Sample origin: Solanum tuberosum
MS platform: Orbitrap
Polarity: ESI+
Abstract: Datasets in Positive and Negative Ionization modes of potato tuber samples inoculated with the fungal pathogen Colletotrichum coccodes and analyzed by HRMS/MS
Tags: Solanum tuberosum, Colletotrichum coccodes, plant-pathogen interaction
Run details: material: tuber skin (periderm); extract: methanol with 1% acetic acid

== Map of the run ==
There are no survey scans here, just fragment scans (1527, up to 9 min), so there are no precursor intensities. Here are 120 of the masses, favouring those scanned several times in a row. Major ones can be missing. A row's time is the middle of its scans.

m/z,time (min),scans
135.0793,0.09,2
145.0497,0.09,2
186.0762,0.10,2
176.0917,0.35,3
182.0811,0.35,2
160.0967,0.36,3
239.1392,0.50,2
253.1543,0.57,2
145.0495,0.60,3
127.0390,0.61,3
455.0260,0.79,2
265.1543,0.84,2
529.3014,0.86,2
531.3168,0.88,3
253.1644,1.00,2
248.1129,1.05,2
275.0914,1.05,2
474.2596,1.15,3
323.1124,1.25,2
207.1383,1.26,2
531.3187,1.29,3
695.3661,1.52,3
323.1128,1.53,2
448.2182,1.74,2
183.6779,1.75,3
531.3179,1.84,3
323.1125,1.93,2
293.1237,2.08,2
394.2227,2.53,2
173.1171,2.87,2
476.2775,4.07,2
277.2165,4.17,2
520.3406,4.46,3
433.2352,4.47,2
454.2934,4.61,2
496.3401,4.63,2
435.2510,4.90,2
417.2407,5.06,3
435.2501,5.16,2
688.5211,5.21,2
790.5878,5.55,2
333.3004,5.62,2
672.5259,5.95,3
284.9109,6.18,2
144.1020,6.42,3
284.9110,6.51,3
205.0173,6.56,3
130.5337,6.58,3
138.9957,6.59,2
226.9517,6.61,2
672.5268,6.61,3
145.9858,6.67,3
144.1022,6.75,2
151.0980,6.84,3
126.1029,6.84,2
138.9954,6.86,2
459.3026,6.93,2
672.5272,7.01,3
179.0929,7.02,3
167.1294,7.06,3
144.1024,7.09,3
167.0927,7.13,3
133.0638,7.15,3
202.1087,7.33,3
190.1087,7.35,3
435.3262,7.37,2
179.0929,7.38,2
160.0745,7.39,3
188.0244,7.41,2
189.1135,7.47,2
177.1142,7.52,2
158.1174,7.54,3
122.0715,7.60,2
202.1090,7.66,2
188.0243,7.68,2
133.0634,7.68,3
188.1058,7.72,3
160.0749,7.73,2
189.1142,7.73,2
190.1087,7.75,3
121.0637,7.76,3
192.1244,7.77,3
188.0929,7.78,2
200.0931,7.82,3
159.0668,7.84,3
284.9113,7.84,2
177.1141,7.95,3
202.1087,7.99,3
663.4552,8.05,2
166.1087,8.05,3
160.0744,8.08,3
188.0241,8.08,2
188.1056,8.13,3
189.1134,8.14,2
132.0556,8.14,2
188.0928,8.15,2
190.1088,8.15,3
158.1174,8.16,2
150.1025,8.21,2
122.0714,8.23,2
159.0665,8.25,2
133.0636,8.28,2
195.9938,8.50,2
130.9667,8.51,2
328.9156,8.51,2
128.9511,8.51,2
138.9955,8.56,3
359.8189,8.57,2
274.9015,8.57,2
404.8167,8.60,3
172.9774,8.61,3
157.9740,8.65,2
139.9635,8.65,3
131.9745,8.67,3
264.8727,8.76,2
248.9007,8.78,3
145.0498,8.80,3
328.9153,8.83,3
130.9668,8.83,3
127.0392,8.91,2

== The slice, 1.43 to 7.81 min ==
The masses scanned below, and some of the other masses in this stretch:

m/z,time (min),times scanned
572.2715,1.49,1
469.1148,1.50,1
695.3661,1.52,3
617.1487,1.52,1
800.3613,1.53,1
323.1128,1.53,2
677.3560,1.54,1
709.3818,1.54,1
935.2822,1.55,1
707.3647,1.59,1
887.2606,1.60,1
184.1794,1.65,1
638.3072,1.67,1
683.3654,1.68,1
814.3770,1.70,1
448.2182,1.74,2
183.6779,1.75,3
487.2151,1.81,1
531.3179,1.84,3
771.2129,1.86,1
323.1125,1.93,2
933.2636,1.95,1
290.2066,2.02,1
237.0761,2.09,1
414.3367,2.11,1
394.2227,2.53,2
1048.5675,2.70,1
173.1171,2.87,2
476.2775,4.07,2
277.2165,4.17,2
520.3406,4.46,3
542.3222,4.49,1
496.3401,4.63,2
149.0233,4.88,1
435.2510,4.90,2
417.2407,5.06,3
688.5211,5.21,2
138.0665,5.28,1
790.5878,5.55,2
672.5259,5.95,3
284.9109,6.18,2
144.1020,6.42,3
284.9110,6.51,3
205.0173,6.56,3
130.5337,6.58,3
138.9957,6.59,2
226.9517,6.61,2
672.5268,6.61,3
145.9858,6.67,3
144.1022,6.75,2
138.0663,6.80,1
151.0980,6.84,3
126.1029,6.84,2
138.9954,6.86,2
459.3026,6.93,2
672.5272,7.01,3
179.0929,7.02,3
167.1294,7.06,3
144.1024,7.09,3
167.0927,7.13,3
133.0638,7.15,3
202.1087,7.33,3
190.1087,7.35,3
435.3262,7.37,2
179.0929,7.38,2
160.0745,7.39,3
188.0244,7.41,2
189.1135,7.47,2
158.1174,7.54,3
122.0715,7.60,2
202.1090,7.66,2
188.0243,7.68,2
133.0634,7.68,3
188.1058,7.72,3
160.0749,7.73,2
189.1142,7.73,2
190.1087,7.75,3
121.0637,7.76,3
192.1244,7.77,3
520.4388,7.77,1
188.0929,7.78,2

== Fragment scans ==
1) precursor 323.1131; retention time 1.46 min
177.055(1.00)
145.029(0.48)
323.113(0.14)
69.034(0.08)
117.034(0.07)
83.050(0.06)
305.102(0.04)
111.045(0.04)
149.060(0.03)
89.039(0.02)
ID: Tentatively COc1cc(C=CC(=O)OC2C(C)OC(O)C(O)C2O)ccc1O or a related isomer (C16H20O8, [M+H-H2O]+). Confidence 0.52. Likely class: Cinnamic acids and derivatives.
Candidates for C16H20O8 [M+H-H2O]+, with the chance of each:
- COc1cc(C=CC(=O)OC2C(C)OC(O)C(O)C2O)ccc1O, p=23%
- COc1cc(C=CC(=O)OC2C(O)C(C)OC(O)C2O)ccc1O, p=6%
- COc1cc(C=CC(=O)OC2C(O)OC(C)C(O)C2O)ccc1O, p=6%
- none of these, p=65%
Fragment ions:
- m/z 323.113 C16H19O7+ (precursor)
- m/z 305.102 C16H17O6+
- m/z 177.055 C10H9O3+
- m/z 145.029 C9H5O2+
- m/z 117.034 C8H5O+
- m/z 111.045 C6H7O2+
- m/z 83.050 C5H7O+
- m/z 69.034 C4H5O+

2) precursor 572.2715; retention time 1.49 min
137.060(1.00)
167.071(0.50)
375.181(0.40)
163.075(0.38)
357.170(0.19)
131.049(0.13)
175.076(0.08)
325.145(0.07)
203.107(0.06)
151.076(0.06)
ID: C27H42NO12+; most likely C27H38O12 as [M+NH4]+. No structure assigned. Confidence 0.99. Likely class: Lignan glycosides.
Candidates for C27H38O12 [M+NH4]+, with the chance of each:
- COc1cc(CC(COC2OC(CO)C(O)C(O)C2O)C(CO)Cc2cc(OC)c(O)c(OC)c2)ccc1O (in silico), p=11%
- COc1cc(CC(CO)C(COC2OC(CO)C(O)C(O)C2O)Cc2cc(OC)c(O)c(OC)c2)ccc1O (in silico), p=6%
- none of these, p=83%
Fragment ions:
- m/z 375.181 C21H27O6+
- m/z 203.107 C13H15O2+
- m/z 175.076 C11H11O2+
- m/z 167.071 C9H11O3+
- m/z 163.075 C10H11O2+
- m/z 151.076 C9H11O2+
- m/z 137.060 C8H9O2+
- m/z 131.049 C9H7O+

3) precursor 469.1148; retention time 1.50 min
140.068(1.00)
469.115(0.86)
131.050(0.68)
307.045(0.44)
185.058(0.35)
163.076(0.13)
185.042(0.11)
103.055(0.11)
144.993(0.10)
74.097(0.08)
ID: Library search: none. No confident formula. Small ions: 103.055 C8H7+, 74.097 C4H12N+.

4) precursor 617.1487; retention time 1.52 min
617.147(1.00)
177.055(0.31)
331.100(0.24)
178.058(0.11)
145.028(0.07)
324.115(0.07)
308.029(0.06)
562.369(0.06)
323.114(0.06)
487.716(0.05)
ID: [M+Na]+ of C27H30O15; probably kaempferol-3-O-rutinoside, CC1OC(OCC2OC(Oc3c(-c4ccc(O)cc4)oc4cc(O)cc(O)c4c3=O)C(O)C(O)C2O)C(O)C(O)C1O or a near isomer. Confidence 0.90. Likely class: Flavonoids.
Candidates for C27H30O15 [M+Na]+, with the chance of each:
- kaempferol-3-O-rutinoside, CC1OC(OCC2OC(Oc3c(-c4ccc(O)cc4)oc4cc(O)cc(O)c4c3=O)C(O)C(O)C2O)C(O)C(O)C1O, p=44%
- Kaempferol-7-O-neohesperidoside, CC1OC(OC2C(Oc3c(-c4ccc(O)cc4)oc4cc(O)cc(O)c4c3=O)OC(CO)C(O)C2O)C(O)C(O)C1O, p=7%
- Multiflorin B, CC1OC(Oc2c(-c3ccc(O)cc3)oc3cc(O)cc(O)c3c2=O)C(O)C(O)C1OC1OC(CO)C(O)C(O)C1O, p=5%
- kaempfenol-3-rham(4)-gluc, CC1OC(OC2C(CO)OC(Oc3c(-c4ccc(O)cc4)oc4cc(O)cc(O)c4c3=O)C(O)C2O)C(O)C(O)C1O, p=3%
- none of these, p=41%
Fragment ions:
- m/z 617.147 C27H30NaO15+ (precursor)
- m/z 331.100 C12H20NaO9+
- m/z 324.115 C23H16O2+•
- m/z 323.114 C16H19O7+
- m/z 308.029 C15H9NaO6+•
- m/z 177.055 C10H9O3+
- m/z 145.028 C9H5O2+

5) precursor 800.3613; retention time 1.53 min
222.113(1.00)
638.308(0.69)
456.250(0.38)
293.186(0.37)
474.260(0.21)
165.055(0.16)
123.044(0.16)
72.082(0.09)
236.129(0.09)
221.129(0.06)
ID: C40H54N3O14+; most likely C40H53N3O14 as [M+H]+. No structure assigned. Confidence 0.86. Likely class: Phenols.
Fragment ions:
- m/z 638.308 C34H44N3O9+
- m/z 474.260 C25H36N3O6+
- m/z 456.250 C25H34N3O5+
- m/z 293.186 C16H25N2O3+
- m/z 236.129 C13H18NO3+
- m/z 222.113 C12H16NO3+
- m/z 221.129 C12H17N2O2+
- m/z 165.055 C9H9O3+
- m/z 123.044 C7H7O2+
- m/z 72.082 C4H10N+

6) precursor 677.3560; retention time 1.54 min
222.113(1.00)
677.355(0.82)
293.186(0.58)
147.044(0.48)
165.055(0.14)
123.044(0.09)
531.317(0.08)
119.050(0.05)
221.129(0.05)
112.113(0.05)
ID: C37H49N4O8+; most likely C37H48N4O8 as [M+H]+. No structure assigned. Confidence 0.97. Likely class: Phenols.
Fragment ions:
- m/z 677.355 C37H49N4O8+ (precursor)
- m/z 531.317 C28H43N4O6+
- m/z 293.186 C16H25N2O3+
- m/z 222.113 C12H16NO3+
- m/z 221.129 C12H17N2O2+
- m/z 165.055 C9H9O3+
- m/z 147.044 C9H7O2+
- m/z 123.044 C7H7O2+
- m/z 119.050 C8H7O+
- m/z 112.113 C7H14N+

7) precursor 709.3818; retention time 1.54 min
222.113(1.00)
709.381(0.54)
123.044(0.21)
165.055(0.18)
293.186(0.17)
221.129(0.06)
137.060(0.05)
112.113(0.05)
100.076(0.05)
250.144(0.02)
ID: Tentative composition C38H53N4O9+. Confidence 0.79.
Fragment ions:
- m/z 709.381 C38H53N4O9+ (precursor)
- m/z 293.186 C16H25N2O3+
- m/z 222.113 C12H16NO3+
- m/z 221.129 C12H17N2O2+
- m/z 165.055 C9H9O3+
- m/z 137.060 C8H9O2+
- m/z 123.044 C7H7O2+
- m/z 112.113 C7H14N+
- m/z 100.076 C5H10NO+

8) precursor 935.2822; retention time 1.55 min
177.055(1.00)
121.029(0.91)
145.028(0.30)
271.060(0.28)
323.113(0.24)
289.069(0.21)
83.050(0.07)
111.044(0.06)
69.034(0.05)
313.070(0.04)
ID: The ion is C43H51O23+. Confidence 0.92.
Fragment ions:
- m/z 323.113 C16H19O7+
- m/z 313.070 C17H13O6+
- m/z 289.069 C15H13O6+
- m/z 271.060 C15H11O5+
- m/z 177.055 C10H9O3+
- m/z 145.028 C9H5O2+
- m/z 121.029 C7H5O2+
- m/z 111.044 C6H7O2+
- m/z 83.050 C5H7O+
- m/z 69.034 C4H5O+

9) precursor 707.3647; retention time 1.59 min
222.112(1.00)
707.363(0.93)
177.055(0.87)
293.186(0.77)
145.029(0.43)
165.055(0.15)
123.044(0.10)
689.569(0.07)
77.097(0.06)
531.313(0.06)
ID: C38H51N4O9+; most likely C38H50N4O9 as [M+H]+. No structure assigned. Confidence 0.99.
Candidates for C38H50N4O9 [M+H]+, with the chance of each:
- COc1cc(C=CC(=O)N(CCCCNCCCNC(=O)CCc2ccc(O)c(O)c2)CCCNC(=O)CCc2ccc(O)c(O)c2)ccc1O (in silico), p=8%
- COc1cc(C=CC(=O)NCCCN(CCCCNCCCNC(=O)CCc2ccc(O)c(O)c2)C(=O)CCc2ccc(O)c(O)c2)ccc1O (in silico), p=5%
- none of these, p=87%
Fragment ions:
- m/z 707.363 C38H51N4O9+ (precursor)
- m/z 293.186 C16H25N2O3+
- m/z 222.112 C12H16NO3+
- m/z 177.055 C10H9O3+
- m/z 165.055 C9H9O3+
- m/z 145.029 C9H5O2+
- m/z 123.044 C7H7O2+

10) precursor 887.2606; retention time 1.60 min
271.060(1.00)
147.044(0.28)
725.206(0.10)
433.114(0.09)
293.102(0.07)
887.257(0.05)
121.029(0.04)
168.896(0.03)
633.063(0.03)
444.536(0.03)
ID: C42H47O21+; most likely C42H47O21 as [M]+. No structure assigned. Confidence 0.87.
Candidates for C42H47O21 [M]+, with the chance of each:
- Pelargonidin 3-(4'''-p-coumarylrutinoside)-5-glucoside, CC1OC(OCC2OC(Oc3cc4c(OC5OC(CO)C(O)C(O)C5O)cc(O)cc4[o+]c3-c3ccc(O)cc3)C(O)C(O)C2O)C(O)C(O)C1OC(=O)C=Cc1ccc(O)cc1, p=46%
- none of these, p=54%
Fragment ions:
- m/z 887.257 C42H47O21+ (precursor)
- m/z 725.206 C36H37O16+
- m/z 433.114 C21H21O10+
- m/z 293.102 C15H17O6+
- m/z 271.060 C15H11O5+
- m/z 147.044 C9H7O2+

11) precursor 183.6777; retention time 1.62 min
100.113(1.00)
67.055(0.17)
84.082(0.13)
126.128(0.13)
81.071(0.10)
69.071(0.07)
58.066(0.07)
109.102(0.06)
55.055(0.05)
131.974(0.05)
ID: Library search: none. No confident formula.

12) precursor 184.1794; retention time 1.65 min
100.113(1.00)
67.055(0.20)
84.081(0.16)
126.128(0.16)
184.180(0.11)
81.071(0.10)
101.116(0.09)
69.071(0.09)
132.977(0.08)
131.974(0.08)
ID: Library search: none. No confident formula. Small ions: 126.128 C8H16N+, 100.113 C6H14N+.

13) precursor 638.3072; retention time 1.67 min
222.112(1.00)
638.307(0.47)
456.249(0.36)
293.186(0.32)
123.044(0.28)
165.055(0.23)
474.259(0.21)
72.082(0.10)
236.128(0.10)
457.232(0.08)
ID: Tentatively O=C(CCc1ccc(O)c(O)c1)NCCCCN(CCCNC(=O)CCc1ccc(O)c(O)c1)C(=O)CCc1ccc(O)c(O)c1 (C34H43N3O9, [M+H]+). Confidence 0.56. Likely class: Phenols.
Candidates for C34H43N3O9 [M+H]+, with the chance of each:
- O=C(CCc1ccc(O)c(O)c1)NCCCCN(CCCNC(=O)CCc1ccc(O)c(O)c1)C(=O)CCc1ccc(O)c(O)c1, p=56%
- O=C(CCc1ccc(O)c(O)c1)NCCCNCCCCN(C(=O)CCc1ccc(O)c(O)c1)C(=O)CCc1ccc(O)c(O)c1 (in silico), p=3%
- none of these, p=41%
Fragment ions:
- m/z 638.307 C34H44N3O9+ (precursor)
- m/z 474.259 C25H36N3O6+
- m/z 457.232 C25H33N2O6+
- m/z 456.249 C25H34N3O5+
- m/z 293.186 C16H25N2O3+
- m/z 236.128 C13H18NO3+
- m/z 222.112 C12H16NO3+
- m/z 165.055 C9H9O3+
- m/z 123.044 C7H7O2+
- m/z 72.082 C4H10N+

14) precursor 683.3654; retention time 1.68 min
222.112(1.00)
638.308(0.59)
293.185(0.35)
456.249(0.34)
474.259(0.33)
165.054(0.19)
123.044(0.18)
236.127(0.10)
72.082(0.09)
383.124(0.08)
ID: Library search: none. No confident formula. Mass differences fit C2H7N to 638.308. Small ions: 72.082 C4H10N+.

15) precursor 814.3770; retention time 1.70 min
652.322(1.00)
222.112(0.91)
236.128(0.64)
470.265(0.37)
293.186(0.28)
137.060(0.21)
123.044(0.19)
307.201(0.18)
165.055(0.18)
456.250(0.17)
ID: C41H56N3O14+; most likely C41H55N3O14 as [M+H]+. No structure assigned. Confidence 0.89. Likely class: Phenols.
Fragment ions:
- m/z 652.322 C35H46N3O9+
- m/z 470.265 C26H36N3O5+
- m/z 456.250 C25H34N3O5+
- m/z 307.201 C17H27N2O3+
- m/z 293.186 C16H25N2O3+
- m/z 236.128 C13H18NO3+
- m/z 222.112 C12H16NO3+
- m/z 165.055 C9H9O3+
- m/z 137.060 C8H9O2+
- m/z 123.044 C7H7O2+

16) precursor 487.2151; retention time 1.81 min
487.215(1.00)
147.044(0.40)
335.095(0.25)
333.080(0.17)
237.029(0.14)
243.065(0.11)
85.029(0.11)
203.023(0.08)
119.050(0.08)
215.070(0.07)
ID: C21H36NaO11+; most likely C21H36O11 as [M+Na]+. No structure assigned. Confidence 0.96.
Fragment ions:
- m/z 487.215 C21H36NaO11+ (precursor)
- m/z 335.095 C11H20NaO10+
- m/z 333.080 C11H18NaO10+
- m/z 243.065 C14H11O4+
- m/z 215.070 C13H11O3+
- m/z 147.044 C9H7O2+
- m/z 119.050 C8H7O+
- m/z 85.029 C4H5O2+

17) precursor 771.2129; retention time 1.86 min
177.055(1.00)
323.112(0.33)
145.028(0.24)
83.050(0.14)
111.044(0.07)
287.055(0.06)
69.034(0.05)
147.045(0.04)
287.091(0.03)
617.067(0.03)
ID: The ion is C37H39O18+. Confidence 0.99. Likely class: Flavonoids.
Fragment ions:
- m/z 323.112 C16H19O7+
- m/z 287.055 C15H11O6+
- m/z 177.055 C10H9O3+
- m/z 145.028 C9H5O2+
- m/z 111.044 C6H7O2+
- m/z 83.050 C5H7O+
- m/z 69.034 C4H5O+

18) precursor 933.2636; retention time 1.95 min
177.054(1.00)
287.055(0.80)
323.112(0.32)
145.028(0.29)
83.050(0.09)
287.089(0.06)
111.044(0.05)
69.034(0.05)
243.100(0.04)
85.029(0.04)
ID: The ion is C43H49O23+. Confidence 1.00. Likely class: Flavonoids.
Fragment ions:
- m/z 323.112 C16H19O7+
- m/z 287.055 C15H11O6+
- m/z 243.100 C15H15O3+
- m/z 177.054 C10H9O3+
- m/z 145.028 C9H5O2+
- m/z 111.044 C6H7O2+
- m/z 83.050 C5H7O+
- m/z 69.034 C4H5O+

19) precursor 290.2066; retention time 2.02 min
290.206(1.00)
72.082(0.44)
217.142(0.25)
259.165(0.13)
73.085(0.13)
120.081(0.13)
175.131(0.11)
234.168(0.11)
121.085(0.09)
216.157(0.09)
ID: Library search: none. Formula candidates: C13H28N3O4+, score 0.84. Top candidate: [M+H]+ of C13H27N3O4. Assuming C13H28N3O4+: fragments: 259.165 C12H23N2O4+, 120.081 C8H10N+, 72.082 C4H10N+. Mass differences fit CH5N to 259.165.

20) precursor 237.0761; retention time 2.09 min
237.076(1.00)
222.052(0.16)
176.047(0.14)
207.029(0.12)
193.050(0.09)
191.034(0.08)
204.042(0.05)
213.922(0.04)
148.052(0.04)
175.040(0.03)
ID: [M+H]+ of C12H12O5. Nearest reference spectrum 6,7,8-trimethoxychromen-2-one, COc1cc2ccc(=O)oc2c(OC)c1OC; the fit is partial, so an isomer is as likely. Class: Phenylpropanoids and polyketides / Coumarins and derivatives.
Fragment ions:
- m/z 237.076 C12H13O5+ (precursor)
- m/z 222.052 C11H10O5+•
- m/z 207.029 C10H7O5+
- m/z 204.042 C11H8O4+•
- m/z 193.050 C10H9O4+
- m/z 191.034 C10H7O4+
- m/z 176.047 C10H8O3+•
- m/z 175.040 C10H7O3+
- m/z 148.052 C9H8O2+•

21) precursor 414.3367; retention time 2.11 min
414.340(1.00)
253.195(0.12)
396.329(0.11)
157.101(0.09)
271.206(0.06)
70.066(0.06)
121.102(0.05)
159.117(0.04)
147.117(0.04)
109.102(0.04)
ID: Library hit: Solasodine; C27H43NO2; [M+H]+; CC1CCC2(NC1)OC1CC3C4CC=C5CC(O)CCC5(C)C4CCC3(C)C1C2C. Compound class: Lipids and lipid-like molecules > Steroids and steroid derivatives.
Fragment ions:
- m/z 414.340 C27H44NO2+ (precursor)
- m/z 396.329 C27H42NO+
- m/z 271.206 C19H27O+
- m/z 253.195 C19H25+
- m/z 159.117 C12H15+
- m/z 157.101 C12H13+
- m/z 147.117 C11H15+
- m/z 121.102 C9H13+
- m/z 109.102 C8H13+
- m/z 70.066 C4H8N+

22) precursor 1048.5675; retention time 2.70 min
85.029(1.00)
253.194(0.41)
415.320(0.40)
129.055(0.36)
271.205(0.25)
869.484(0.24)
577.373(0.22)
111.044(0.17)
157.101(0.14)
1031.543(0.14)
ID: The ion is C51H86NO21+. Confidence 1.00. Likely class: Steroids and steroid derivatives.
Fragment ions:
- m/z 1031.543 C51H83O21+
- m/z 577.373 C33H53O8+
- m/z 415.320 C27H43O3+
- m/z 271.205 C19H27O+
- m/z 253.194 C19H25+
- m/z 157.101 C12H13+
- m/z 129.055 C6H9O3+
- m/z 111.044 C6H7O2+
- m/z 85.029 C4H5O2+

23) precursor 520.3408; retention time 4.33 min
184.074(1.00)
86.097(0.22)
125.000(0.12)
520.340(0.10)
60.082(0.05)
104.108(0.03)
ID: LPC 18:2, C26H50NO7P, [M+H]+; lysophosphatidylcholine by its class-specific fragments. The chain is known only by its carbons and double bonds.
Fragment ions:
- m/z 520.340 C26H51NO7P+ (precursor)
- m/z 184.074 C5H15NO4P+
- m/z 125.000 C2H6O4P+
- m/z 86.097 C5H12N+
- m/z 60.082 C3H10N+

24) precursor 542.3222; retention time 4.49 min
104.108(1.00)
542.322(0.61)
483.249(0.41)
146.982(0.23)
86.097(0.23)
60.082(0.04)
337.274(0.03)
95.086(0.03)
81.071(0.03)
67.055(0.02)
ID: Comes out with scan 23, and the two masses fit one molecule, C26H50NO7P, as [M+H]+ there and [M+Na]+ here. So this ion is probably C26H50NNaO7P+.
Fragment ions:
- m/z 542.322 C26H50NNaO7P+ (precursor)
- m/z 483.249 C23H41NaO7P+
- m/z 146.982 C2H5NaO4P+
- m/z 104.108 C5H14NO+
- m/z 86.097 C5H12N+

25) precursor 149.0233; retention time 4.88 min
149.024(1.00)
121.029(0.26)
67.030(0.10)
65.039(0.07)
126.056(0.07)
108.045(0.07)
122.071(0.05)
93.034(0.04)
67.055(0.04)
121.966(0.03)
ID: The ion is C8H5O3+. Confidence 0.99.
Fragment ions:
- m/z 149.024 C8H5O3+ (precursor)
- m/z 121.029 C7H5O2+
- m/z 93.034 C6H5O+
- m/z 65.039 C5H5+

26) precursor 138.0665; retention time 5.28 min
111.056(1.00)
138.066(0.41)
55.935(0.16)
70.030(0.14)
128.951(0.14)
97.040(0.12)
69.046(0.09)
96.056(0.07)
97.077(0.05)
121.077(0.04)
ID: The ion is C6H8N3O+. Confidence 1.00.
Fragment ions:
- m/z 138.066 C6H8N3O+ (precursor)
- m/z 111.056 C5H7N2O+
- m/z 97.040 C4H5N2O+
- m/z 96.056 C4H6N3+
- m/z 70.030 C3H4NO+
- m/z 69.046 C3H5N2+

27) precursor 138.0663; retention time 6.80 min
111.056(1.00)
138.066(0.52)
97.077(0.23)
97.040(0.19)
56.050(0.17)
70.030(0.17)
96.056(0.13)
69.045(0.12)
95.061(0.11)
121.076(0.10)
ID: The ion is C6H8N3O+. Confidence 1.00.
Fragment ions:
- m/z 138.066 C6H8N3O+ (precursor)
- m/z 111.056 C5H7N2O+
- m/z 97.040 C4H5N2O+
- m/z 96.056 C4H6N3+
- m/z 95.061 C5H7N2+
- m/z 70.030 C3H4NO+
- m/z 69.045 C3H5N2+
- m/z 56.050 C3H6N+

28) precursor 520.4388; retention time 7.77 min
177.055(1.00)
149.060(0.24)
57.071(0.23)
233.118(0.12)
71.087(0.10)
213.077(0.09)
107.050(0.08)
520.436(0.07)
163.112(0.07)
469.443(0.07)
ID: C32H58NO4+; most likely C32H54O4 as [M+NH4]+. No structure assigned. Confidence 0.97.
Fragment ions:
- m/z 520.436 C32H58NO4+ (precursor)
- m/z 233.118 C14H17O3+
- m/z 177.055 C10H9O3+
- m/z 163.112 C11H15O+
- m/z 149.060 C9H9O2+
- m/z 107.050 C7H7O+
- m/z 71.087 C5H11+
- m/z 57.071 C4H9+

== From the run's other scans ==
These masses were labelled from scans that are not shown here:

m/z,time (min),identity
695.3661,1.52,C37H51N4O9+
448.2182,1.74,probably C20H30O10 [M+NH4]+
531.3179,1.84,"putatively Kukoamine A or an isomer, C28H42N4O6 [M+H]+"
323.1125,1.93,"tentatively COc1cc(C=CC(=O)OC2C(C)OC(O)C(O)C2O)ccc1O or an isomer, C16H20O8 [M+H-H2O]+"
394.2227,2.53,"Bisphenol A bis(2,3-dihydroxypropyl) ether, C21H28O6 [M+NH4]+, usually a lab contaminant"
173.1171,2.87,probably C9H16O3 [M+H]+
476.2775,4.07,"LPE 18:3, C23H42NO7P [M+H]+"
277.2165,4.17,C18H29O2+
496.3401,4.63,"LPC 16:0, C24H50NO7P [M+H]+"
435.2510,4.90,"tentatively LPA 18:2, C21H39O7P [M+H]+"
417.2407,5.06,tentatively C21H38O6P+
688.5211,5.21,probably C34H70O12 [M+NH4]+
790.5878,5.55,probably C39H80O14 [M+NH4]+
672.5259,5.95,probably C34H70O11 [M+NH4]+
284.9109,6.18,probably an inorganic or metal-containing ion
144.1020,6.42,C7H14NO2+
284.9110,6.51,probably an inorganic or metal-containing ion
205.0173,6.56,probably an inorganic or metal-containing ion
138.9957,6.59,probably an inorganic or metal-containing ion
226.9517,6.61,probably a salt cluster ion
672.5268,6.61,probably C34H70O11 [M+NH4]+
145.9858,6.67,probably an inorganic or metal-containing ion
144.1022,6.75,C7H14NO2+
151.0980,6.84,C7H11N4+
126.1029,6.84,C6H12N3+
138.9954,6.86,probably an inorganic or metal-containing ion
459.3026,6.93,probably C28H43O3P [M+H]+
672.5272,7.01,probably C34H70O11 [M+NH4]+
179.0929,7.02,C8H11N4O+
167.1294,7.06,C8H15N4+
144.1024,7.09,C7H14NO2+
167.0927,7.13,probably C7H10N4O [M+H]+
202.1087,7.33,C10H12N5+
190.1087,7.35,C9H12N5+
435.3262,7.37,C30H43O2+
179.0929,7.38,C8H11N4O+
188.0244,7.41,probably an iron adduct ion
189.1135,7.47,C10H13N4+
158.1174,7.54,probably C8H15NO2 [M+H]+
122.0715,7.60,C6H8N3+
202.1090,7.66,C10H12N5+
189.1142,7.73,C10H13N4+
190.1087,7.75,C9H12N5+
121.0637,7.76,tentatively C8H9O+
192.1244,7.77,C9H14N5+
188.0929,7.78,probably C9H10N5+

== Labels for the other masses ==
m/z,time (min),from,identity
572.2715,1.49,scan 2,probably C27H38O12 [M+NH4]+
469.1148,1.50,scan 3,unknown
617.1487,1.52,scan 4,"likely kaempferol-3-O-rutinoside or an isomer, C27H30O15 [M+Na]+"
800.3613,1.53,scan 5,probably C40H53N3O14 [M+H]+
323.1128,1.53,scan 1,"tentatively COc1cc(C=CC(=O)OC2C(C)OC(O)C(O)C2O)ccc1O or an isomer, C16H20O8 [M+H-H2O]+"
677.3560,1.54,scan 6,probably C37H48N4O8 [M+H]+
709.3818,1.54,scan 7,tentatively C38H53N4O9+
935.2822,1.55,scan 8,C43H51O23+
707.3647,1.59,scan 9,probably C38H50N4O9 [M+H]+
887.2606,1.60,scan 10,probably C42H47O21 [M]+
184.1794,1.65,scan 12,unknown
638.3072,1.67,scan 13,"tentatively O=C(CCc1ccc(O)c(O)c1)NCCCCN(CCCNC(=O)CCc1ccc(O)c(O)c1)C(=O)CCc1ccc(O)c(O)c1, C34H43N3O9 [M+H]+"
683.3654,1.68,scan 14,unknown
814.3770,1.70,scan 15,probably C41H55N3O14 [M+H]+
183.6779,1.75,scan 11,unknown
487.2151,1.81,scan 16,probably C21H36O11 [M+Na]+
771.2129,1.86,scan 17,C37H39O18+
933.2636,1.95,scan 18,C43H49O23+
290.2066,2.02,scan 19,unknown
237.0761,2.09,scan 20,"tentatively 6,7,8-trimethoxychromen-2-one or an isomer, C12H12O5 [M+H]+"
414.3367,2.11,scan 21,"putatively Solasodine, C27H43NO2 [M+H]+"
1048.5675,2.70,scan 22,C51H86NO21+
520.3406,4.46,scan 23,"LPC 18:2, C26H50NO7P [M+H]+"
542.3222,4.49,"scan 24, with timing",probably [M+Na]+ of the molecule that gives 520.3406 (LPC 18:2)
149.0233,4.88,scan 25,C8H5O3+
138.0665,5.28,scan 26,C6H8N3O+
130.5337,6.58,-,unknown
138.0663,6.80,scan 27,C6H8N3O+
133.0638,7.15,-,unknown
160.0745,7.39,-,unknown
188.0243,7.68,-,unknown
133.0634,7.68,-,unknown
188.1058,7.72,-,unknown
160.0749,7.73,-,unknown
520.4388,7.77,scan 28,probably C32H54O4 [M+NH4]+

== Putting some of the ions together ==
- At 4.46 min, 2 masses probably come from one molecule, LPC 18:2 (C26H50NO7P): 520.3406 [M+H]+ and 542.3222 [M+Na]+.